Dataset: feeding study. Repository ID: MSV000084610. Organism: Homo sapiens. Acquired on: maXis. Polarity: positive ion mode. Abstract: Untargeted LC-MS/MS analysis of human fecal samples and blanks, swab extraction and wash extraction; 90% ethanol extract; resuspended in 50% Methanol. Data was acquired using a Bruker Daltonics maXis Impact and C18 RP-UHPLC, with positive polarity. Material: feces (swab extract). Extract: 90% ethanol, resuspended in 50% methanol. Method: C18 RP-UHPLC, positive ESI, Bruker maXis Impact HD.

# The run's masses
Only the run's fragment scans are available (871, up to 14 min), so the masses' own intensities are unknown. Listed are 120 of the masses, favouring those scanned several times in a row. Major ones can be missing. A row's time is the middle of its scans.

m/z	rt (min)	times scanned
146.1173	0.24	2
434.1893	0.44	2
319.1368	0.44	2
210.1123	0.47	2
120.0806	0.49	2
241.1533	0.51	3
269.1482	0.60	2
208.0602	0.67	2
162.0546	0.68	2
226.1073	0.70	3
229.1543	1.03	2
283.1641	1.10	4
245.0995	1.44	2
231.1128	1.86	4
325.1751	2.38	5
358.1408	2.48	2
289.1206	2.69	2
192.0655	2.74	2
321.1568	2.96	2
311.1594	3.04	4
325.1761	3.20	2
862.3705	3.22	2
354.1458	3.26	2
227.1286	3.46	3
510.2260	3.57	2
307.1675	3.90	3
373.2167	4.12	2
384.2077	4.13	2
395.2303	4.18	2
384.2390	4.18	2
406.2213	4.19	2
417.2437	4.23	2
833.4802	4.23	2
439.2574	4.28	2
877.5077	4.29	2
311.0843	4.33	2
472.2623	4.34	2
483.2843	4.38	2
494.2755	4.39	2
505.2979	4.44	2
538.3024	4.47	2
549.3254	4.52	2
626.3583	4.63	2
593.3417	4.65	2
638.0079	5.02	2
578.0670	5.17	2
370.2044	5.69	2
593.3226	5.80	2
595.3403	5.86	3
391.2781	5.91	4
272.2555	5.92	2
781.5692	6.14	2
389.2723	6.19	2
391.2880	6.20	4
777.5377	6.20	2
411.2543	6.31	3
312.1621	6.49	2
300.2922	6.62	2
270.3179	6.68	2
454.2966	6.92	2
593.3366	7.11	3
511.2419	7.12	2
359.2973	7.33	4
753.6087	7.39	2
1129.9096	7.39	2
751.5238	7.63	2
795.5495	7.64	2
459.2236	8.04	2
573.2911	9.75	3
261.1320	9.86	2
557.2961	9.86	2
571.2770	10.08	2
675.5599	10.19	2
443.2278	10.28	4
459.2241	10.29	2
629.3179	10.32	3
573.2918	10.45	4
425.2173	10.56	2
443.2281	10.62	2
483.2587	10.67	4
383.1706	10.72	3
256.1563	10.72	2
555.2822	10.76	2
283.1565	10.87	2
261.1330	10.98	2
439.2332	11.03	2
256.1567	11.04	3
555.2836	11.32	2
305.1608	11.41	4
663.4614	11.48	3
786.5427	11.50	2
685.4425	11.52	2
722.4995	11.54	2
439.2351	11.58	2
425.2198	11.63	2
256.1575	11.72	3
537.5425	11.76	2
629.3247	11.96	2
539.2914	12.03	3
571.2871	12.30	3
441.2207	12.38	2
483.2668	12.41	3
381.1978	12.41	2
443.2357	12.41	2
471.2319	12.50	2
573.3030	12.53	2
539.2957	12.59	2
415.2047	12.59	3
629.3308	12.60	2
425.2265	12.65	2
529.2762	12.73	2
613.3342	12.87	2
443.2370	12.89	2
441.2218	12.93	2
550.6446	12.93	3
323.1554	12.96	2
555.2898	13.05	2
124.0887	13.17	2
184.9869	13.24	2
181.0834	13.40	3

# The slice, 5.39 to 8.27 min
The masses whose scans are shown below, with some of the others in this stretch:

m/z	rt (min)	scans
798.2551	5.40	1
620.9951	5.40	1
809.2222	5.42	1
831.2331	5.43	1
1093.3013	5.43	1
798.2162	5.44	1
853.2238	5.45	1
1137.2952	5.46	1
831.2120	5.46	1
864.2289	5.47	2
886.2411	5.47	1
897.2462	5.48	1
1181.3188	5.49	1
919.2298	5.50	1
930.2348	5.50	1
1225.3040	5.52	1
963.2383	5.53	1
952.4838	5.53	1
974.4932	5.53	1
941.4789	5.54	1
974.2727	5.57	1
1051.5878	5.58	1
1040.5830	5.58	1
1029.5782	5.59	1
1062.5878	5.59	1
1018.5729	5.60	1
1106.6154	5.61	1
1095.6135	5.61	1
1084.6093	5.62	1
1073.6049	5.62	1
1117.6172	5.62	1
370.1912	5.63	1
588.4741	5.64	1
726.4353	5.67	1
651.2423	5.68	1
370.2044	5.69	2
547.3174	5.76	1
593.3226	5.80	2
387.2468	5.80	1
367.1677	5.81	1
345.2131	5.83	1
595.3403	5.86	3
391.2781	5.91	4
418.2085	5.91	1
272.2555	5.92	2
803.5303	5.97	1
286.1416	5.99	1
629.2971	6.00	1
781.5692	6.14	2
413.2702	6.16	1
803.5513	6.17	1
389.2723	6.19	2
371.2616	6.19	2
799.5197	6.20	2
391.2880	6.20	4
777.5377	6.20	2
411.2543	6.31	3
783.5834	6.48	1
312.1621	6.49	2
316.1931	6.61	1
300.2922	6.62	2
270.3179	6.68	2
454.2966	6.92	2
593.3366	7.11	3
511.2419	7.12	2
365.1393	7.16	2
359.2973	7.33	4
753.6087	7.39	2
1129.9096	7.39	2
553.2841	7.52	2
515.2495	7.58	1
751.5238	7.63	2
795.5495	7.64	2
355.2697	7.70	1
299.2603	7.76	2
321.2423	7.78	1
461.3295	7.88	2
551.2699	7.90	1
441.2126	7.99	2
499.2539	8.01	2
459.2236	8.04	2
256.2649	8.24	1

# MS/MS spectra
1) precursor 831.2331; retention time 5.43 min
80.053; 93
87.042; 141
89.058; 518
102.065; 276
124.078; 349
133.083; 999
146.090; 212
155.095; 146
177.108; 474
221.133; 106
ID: By mass alone: 124.078 C7H10NO+, 102.065 C3H8N3O+.

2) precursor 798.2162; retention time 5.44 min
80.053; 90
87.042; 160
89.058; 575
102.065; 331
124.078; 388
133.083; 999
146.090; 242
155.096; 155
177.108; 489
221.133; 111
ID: By mass alone: 124.078 C7H10NO+, 102.065 C3H8N3O+.

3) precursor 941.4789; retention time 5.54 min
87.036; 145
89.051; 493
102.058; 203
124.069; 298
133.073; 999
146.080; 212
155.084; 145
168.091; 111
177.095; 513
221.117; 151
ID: Ion formula probably C48H77O14S2+. This ion alone may not settle the call. Some main peaks are unassigned, so the spectrum may be mixed.

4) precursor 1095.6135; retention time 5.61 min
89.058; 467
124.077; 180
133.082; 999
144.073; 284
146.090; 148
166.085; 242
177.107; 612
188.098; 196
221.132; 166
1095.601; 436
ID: Ion formula probably C48H96NaO25+. This ion alone may not settle the call.

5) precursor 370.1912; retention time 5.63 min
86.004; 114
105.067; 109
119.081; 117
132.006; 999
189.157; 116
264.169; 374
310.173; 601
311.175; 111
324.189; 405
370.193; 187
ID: By mass alone: 119.081 C4H11N2O2+.

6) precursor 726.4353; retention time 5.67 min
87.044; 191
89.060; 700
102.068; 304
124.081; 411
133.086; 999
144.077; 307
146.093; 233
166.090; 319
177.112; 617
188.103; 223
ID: By mass alone: 89.060 C4H9O2+, 87.044 C4H7O2+.

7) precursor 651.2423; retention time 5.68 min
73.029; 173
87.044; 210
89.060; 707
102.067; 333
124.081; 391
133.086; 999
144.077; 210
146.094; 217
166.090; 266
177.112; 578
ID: By mass alone: 89.060 C4H9O2+, 87.044 C4H7O2+, 73.029 C3H5O2+.

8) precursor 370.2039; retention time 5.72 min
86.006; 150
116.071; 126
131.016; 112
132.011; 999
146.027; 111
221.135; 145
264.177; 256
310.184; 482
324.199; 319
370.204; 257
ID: Likely formula C19H31NO4S ([M+H]+, ion C19H32NO4S+). Likely class: Carboxylic acids and derivatives.
Peak assignments: 86.006 = C3H4NS+ | 116.071 = C5H10NO2+ | 131.016 = C5H7O2S+ | 132.011 = C4H6NO2S+ | 146.027 = C5H8NO2S+ | 221.135 = C17H17+ | 264.177 = C19H22N+ | 310.184 = C17H28NO2S+ (loss of C2H4O2) | 324.199 = C18H30NO2S+ (loss of CH2O2) | 370.204 = C19H32NO4S+ (precursor)

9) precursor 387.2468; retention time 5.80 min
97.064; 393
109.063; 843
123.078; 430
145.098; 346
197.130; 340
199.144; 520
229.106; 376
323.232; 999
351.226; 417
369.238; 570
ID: Neutral losses: H2O to 369.238, 2 H2O to 351.226, CH2O2 + H2O to 323.232.

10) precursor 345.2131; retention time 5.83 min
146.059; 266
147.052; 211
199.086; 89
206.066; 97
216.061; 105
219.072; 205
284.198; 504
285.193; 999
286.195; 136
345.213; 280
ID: Neutral losses: C2H4O2 to 285.193.

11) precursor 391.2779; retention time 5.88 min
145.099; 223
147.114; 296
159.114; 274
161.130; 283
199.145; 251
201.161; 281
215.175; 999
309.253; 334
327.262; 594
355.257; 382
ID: Neutral losses: 2 H2O to 355.257, CH2O2 + H2O to 327.262.

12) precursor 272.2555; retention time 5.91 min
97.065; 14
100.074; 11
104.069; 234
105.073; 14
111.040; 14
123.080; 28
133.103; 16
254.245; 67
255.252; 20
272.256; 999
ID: Neutral losses: H2O to 254.245.

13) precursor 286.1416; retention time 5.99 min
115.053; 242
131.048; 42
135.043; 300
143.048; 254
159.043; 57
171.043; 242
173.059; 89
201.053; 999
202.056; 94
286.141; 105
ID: Formula candidates: C12H20N3O5+ 0.26.

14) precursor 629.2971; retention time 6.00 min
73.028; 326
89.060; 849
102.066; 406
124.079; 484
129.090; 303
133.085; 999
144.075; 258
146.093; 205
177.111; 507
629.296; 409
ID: By mass alone: 89.060 C4H9O2+, 73.028 C3H5O2+.

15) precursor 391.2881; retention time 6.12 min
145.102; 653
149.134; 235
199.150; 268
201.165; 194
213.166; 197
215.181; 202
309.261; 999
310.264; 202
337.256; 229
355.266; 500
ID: [M+H]+, C24H38O4, CC(CCC(=O)O)C1CCC2C3CCC4CC(O)CCC4(C)C3CC(=O)C12C, 12-Ketolithocholic acid [level 2].
Peak assignments: 145.102 = C11H13+ | 149.134 = C11H17+ | 199.150 = C15H19+ | 201.165 = C15H21+ | 213.166 = C16H21+ | 215.181 = C16H23+ | 309.261 = C23H33+ | 337.256 = C24H33O+ (loss of 3 H2O) | 355.266 = C24H35O2+ (loss of 2 H2O)

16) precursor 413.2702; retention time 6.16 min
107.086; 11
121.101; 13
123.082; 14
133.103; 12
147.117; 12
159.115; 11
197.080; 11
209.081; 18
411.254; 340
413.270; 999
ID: Appears at about the same time as scan 15, and together they fit one molecule, C24H38O4, as [M+H]+ there and [M+Na]+ here. That would make the ion C24H38NaO4+.

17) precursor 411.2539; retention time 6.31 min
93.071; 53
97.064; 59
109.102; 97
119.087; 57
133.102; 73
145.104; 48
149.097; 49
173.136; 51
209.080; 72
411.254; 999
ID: [M+Na]+ of C24H36O4; best candidate, uncertain: 3,12-Diketocholanic acid, CC(CCC(=O)O)C1CCC2C3CCC4CC(=O)CCC4(C)C3CC(=O)C12C. A better scan would help confirm this.
Peak assignments: 93.071 = C7H9+ | 109.102 = C8H13+ | 119.087 = C9H11+ | 133.102 = C10H13+ | 145.104 = C11H13+ | 149.097 = C10H13O+ | 209.080 = C9H14NaO4+ | 411.254 = C24H36NaO4+ (precursor)
Structure candidates for C24H36O4 [M+Na]+, most likely first: 3,12-Diketocholanic acid, CC(CCC(=O)O)C1CCC2C3CCC4CC(=O)CCC4(C)C3CC(=O)C12C, p=0.51 | not listed, p=0.49

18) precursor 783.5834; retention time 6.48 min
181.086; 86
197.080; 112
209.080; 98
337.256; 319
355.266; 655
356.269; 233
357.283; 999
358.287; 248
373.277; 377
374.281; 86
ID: [M+H]+ of C48H78O8; a weak lead is CC(CCC(=O)O)C1CCC2C3C(O)CC4CC(OC(=O)CCC(C)C5CCC6C7C(O)CC8CC(O)CCC8(C)C7CC(O)C56C)CCC4(C)C3CCC12C or something close to it. A better scan would help confirm this.
Peak assignments: 181.086 = C10H13O3+ | 197.080 = C10H13O4+ | 337.256 = C24H33O+ | 355.266 = C24H35O2+ | 357.283 = C24H37O2+ | 373.277 = C24H37O3+
Structure candidates for C48H78O8 [M+H]+, most likely first: CC(CCC(=O)O)C1CCC2C3C(O)CC4CC(OC(=O)CCC(C)C5CCC6C7C(O)CC8CC(O)CCC8(C)C7CC(O)C56C)CCC4(C)C3CCC12C, p=0.31 | CC(CCC(=O)OC1CCC2(C)C(C1)CC(O)C1C2CC(O)C2(C)C(C(C)CCC(=O)O)CCC12)C1CCC2C3CCC4CC(O)CCC4(C)C3CC(O)C12C, p=0.08 | CC(CCC(=O)OC1CCC2(C)C(C1)CC(O)C1C2CC(O)C2(C)C(C(C)CCC(=O)O)CCC12)C1CCC2C3C(O)CC4CC(O)CCC4(C)C3CCC12C, p=0.05 | not listed, p=0.56

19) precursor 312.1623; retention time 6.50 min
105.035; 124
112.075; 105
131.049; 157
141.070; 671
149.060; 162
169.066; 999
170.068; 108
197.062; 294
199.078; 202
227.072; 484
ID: [M+H]+ of C19H21NO3; best candidate, uncertain: Piperettine, O=C(C=CC=CC=Cc1ccc2c(c1)OCO2)N1CCCCC1.
Peak assignments: 105.035 = C7H5O+ | 112.075 = C6H10NO+ | 131.049 = C9H7O+ | 141.070 = C11H9+ | 149.060 = C9H9O2+ | 169.066 = C12H9O+ | 197.062 = C13H9O2+ | 199.078 = C13H11O2+ | 227.072 = C14H11O3+ (loss of C5H11N)
Structure candidates for C19H21NO3 [M+H]+, most likely first: Piperettine, O=C(C=CC=CC=Cc1ccc2c(c1)OCO2)N1CCCCC1, p=0.70 | not listed, p=0.30

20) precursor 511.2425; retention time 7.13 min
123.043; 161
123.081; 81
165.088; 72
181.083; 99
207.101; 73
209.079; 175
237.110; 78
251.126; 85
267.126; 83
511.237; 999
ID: Unassigned.

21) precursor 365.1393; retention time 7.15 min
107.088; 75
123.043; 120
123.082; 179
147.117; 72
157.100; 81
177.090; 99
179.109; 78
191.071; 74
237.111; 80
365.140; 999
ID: Ion formula probably C20H22NaO5+.
Peak assignments: 123.043 = C5H8NaO2+ | 123.082 = C8H11O+ | 147.117 = C11H15+ | 177.090 = C9H14NaO2+ | 179.109 = C11H15O2+ | 365.140 = C20H22NaO5+ (precursor)

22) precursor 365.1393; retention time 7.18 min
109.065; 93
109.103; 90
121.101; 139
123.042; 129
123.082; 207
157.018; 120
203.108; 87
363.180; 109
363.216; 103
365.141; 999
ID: Ion formula probably C20H22NaO5+. A better scan would help confirm this.
Peak assignments: 109.065 = C7H9O+ | 109.103 = C8H13+ | 123.042 = C5H8NaO2+ | 123.082 = C8H11O+ | 203.108 = C13H15O2+ | 365.141 = C20H22NaO5+ (precursor)

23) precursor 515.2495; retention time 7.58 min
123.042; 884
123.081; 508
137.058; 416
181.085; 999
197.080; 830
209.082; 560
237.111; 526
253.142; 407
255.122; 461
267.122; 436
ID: Ion formula probably C21H35N6O9+. The call may need more than this one scan.
Peak assignments: 123.081 = C8H11O+

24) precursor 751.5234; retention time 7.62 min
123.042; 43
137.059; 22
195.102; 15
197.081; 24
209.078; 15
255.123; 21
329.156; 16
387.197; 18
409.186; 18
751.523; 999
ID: Ion formula probably C37H76NaO13+. This ion alone may not settle the call.

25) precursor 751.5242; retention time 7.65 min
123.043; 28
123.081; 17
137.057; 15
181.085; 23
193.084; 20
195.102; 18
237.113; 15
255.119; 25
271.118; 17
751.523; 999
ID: Ion formula probably C37H76NaO13+. This ion alone may not settle the call.
Peak assignments: 123.081 = C8H11O+ | 255.119 = C20H15+ | 751.523 = C37H76NaO13+ (precursor)

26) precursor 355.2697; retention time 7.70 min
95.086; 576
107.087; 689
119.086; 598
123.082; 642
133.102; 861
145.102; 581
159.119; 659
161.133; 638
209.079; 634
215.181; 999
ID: By mass alone: 145.102 C11H13+, 133.102 C10H13+, 123.082 C8H11O+, 119.086 C9H11+, 107.087 C8H11+, 95.086 C7H11+. Formula candidates: C21H39O2S+ 0.49.

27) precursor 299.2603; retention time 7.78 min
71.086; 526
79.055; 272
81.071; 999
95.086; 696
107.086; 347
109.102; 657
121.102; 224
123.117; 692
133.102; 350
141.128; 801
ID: [M+H]+ of C18H34O3; best candidate, uncertain: 10-Oxooctadecanoic acid, CCCCCCCCC(=O)CCCCCCCCC(=O)O. Likely class: Fatty Acyls.
Peak assignments: 71.086 = C5H11+ | 79.055 = C6H7+ | 81.071 = C6H9+ | 95.086 = C7H11+ | 107.086 = C8H11+ | 109.102 = C8H13+ | 121.102 = C9H13+ | 123.117 = C9H15+ | 133.102 = C10H13+ | 141.128 = C9H17O+
Structure candidates for C18H34O3 [M+H]+, most likely first: 10-Oxooctadecanoic acid, CCCCCCCCC(=O)CCCCCCCCC(=O)O, p=0.65 | not listed, p=0.35

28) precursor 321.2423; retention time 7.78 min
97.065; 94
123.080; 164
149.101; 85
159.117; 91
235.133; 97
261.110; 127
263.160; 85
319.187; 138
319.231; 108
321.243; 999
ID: Elutes with scan 27, and the two masses fit one molecule, C18H34O3, as [M+H]+ there and [M+Na]+ here. From this scan alone: Ion formula probably C20H33O3+. A better scan would help confirm this.

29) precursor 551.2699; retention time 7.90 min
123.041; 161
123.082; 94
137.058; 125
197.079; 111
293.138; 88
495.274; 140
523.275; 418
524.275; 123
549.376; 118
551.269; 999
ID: Neutral losses: CO to 523.275. By mass alone: 123.082 C8H11O+. Formula candidates: C27H44NaO8S+ 0.11.

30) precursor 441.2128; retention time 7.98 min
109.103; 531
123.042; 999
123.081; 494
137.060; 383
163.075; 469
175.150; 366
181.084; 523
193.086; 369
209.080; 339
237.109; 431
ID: Likely formula C20H34O9 ([M+Na]+, ion C20H34NaO9+). A better scan would help confirm this.
Peak assignments: 109.103 = C8H13+ | 123.042 = C5H8NaO2+ | 123.081 = C8H11O+ | 137.060 = C8H9O2+ | 163.075 = C8H12NaO2+ | 175.150 = C13H19+ | 181.084 = C8H14NaO3+ | 237.109 = C11H18NaO4+

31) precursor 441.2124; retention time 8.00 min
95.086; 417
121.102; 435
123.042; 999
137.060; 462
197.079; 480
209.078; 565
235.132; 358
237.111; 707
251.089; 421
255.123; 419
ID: Likely formula C20H34O9 ([M+Na]+, ion C20H34NaO9+). A better scan would help confirm this.
Peak assignments: 95.086 = C7H11+ | 121.102 = C9H13+ | 123.042 = C5H8NaO2+ | 137.060 = C8H9O2+ | 197.079 = C8H14NaO4+ | 209.078 = C9H14NaO4+ | 235.132 = C12H20NaO3+ | 237.111 = C11H18NaO4+ | 251.089 = C11H16NaO5+

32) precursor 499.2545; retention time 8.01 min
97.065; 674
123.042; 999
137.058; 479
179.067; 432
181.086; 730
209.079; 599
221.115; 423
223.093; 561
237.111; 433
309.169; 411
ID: Not annotated.

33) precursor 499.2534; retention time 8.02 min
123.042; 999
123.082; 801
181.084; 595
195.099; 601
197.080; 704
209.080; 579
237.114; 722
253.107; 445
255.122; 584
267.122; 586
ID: No confident match or formula.

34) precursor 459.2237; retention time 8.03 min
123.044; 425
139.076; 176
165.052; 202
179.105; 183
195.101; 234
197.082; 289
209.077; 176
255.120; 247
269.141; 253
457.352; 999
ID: Ion formula probably C20H36NaO10+. This ion alone may not settle the call.
Peak assignments: 139.076 = C8H11O2+ | 165.052 = C7H10NaO3+ | 179.105 = C9H16NaO2+ | 197.082 = C10H13O4+ | 255.120 = C11H20NaO5+ | 269.141 = C14H21O5+

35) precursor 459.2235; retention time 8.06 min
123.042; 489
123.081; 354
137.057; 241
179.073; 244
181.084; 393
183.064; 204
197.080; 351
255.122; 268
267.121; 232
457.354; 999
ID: Ion formula probably C20H36NaO10+. This ion alone may not settle the call.
Peak assignments: 123.042 = C5H8NaO2+ | 123.081 = C8H11O+ | 137.057 = C6H10NaO2+ | 179.073 = C10H11O3+ | 181.084 = C8H14NaO3+ | 183.064 = C7H12NaO4+ | 197.080 = C8H14NaO4+ | 267.121 = C12H20NaO5+

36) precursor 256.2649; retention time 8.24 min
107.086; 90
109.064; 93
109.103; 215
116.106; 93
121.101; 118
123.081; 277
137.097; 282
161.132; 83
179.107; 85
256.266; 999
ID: The ion is C16H34NO+. A better scan would help confirm this.

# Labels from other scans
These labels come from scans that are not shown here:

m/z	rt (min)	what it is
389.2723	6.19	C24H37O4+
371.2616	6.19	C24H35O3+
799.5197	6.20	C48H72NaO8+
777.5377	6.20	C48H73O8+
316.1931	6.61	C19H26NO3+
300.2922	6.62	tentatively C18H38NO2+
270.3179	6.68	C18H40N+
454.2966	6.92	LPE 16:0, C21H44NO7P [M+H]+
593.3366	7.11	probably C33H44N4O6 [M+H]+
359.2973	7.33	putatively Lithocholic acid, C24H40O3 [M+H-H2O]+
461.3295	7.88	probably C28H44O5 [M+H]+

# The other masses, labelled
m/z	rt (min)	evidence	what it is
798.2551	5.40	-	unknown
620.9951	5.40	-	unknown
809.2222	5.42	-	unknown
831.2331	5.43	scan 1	unknown
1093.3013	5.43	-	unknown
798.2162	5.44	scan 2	unknown
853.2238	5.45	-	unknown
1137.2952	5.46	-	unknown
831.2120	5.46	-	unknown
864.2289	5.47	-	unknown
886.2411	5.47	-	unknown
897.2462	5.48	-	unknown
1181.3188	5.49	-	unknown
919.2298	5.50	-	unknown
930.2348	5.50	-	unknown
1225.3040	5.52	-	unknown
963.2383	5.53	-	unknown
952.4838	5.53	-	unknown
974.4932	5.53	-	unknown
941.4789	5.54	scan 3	tentatively C48H77O14S2+ (the spectrum may be mixed)
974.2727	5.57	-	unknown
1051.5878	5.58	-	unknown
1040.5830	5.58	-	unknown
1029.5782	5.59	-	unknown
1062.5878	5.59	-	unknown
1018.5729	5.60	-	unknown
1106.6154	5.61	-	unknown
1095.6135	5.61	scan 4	tentatively C48H96NaO25+
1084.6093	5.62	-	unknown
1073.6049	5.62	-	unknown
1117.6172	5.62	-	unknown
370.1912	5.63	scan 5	unknown
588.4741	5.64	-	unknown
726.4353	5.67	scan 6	unknown
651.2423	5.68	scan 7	unknown
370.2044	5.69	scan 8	probably C19H31NO4S [M+H]+
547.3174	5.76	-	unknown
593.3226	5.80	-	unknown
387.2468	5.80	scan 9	unknown
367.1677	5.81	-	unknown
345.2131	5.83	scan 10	unknown
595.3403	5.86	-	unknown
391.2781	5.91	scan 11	unknown
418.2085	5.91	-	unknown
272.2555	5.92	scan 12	unknown
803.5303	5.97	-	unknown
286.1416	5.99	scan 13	unknown
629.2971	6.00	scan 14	unknown
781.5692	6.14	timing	probably [2M+H]+ of the molecule that gives 391.2880 (putatively 12-Ketolithocholic acid)
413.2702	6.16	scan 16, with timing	probably [M+Na]+ of the molecule that gives 391.2880 (putatively 12-Ketolithocholic acid)
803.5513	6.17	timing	probably [2M+Na]+ of the molecule that gives 391.2880 (putatively 12-Ketolithocholic acid)
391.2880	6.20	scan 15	putatively 12-Ketolithocholic acid, C24H38O4 [M+H]+
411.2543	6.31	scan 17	tentatively 3,12-Diketocholanic acid, C24H36O4 [M+Na]+
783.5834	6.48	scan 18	tentatively CC(CCC(=O)O)C1CCC2C3C(O)CC4CC(OC(=O)CCC(C)C5CCC6C7C(O)CC8CC(O)CCC8(C)C7CC(O)C56C)CCC4(C)C3CCC12C or an isomer, C48H78O8 [M+H]+
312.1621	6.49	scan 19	tentatively Piperettine, C19H21NO3 [M+H]+
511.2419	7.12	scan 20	unknown
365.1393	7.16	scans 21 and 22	tentatively C20H22NaO5+
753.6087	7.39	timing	probably [2M+H]+ of the molecule that gives 359.2973 (putatively Lithocholic acid)
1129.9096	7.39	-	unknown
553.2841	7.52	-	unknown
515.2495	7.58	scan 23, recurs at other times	tentatively C21H35N6O9+ (perhaps background, or a peak's tail)
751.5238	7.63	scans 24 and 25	tentatively C37H76NaO13+
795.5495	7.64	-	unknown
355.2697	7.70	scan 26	unknown
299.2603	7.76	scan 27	tentatively 10-Oxooctadecanoic acid, C18H34O3 [M+H]+
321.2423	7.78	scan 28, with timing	tentatively C20H33O3+, though it may just be [M+Na]+ of the molecule that gives 299.2603 (tentatively 10-Oxooctadecanoic acid)
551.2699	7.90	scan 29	unknown
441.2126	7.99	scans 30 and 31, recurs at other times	probably C20H34O9 [M+Na]+ (perhaps background, or a peak's tail)
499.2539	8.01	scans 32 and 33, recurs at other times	unknown (perhaps background, or a peak's tail)
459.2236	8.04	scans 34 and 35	tentatively C20H36NaO10+
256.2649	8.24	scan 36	probably C16H34NO+

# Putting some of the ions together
- At 6.20 min, 4 masses probably come from one molecule, putatively 12-Ketolithocholic acid (C24H38O4): 391.2880 [M+H]+, 413.2702 [M+Na]+, 781.5692 [2M+H]+ and 803.5513 [2M+Na]+.
- At 7.33 min, 2 masses probably come from one molecule, putatively Lithocholic acid (C24H40O3): 359.2973 [M+H-H2O]+ and 753.6087 [2M+H]+.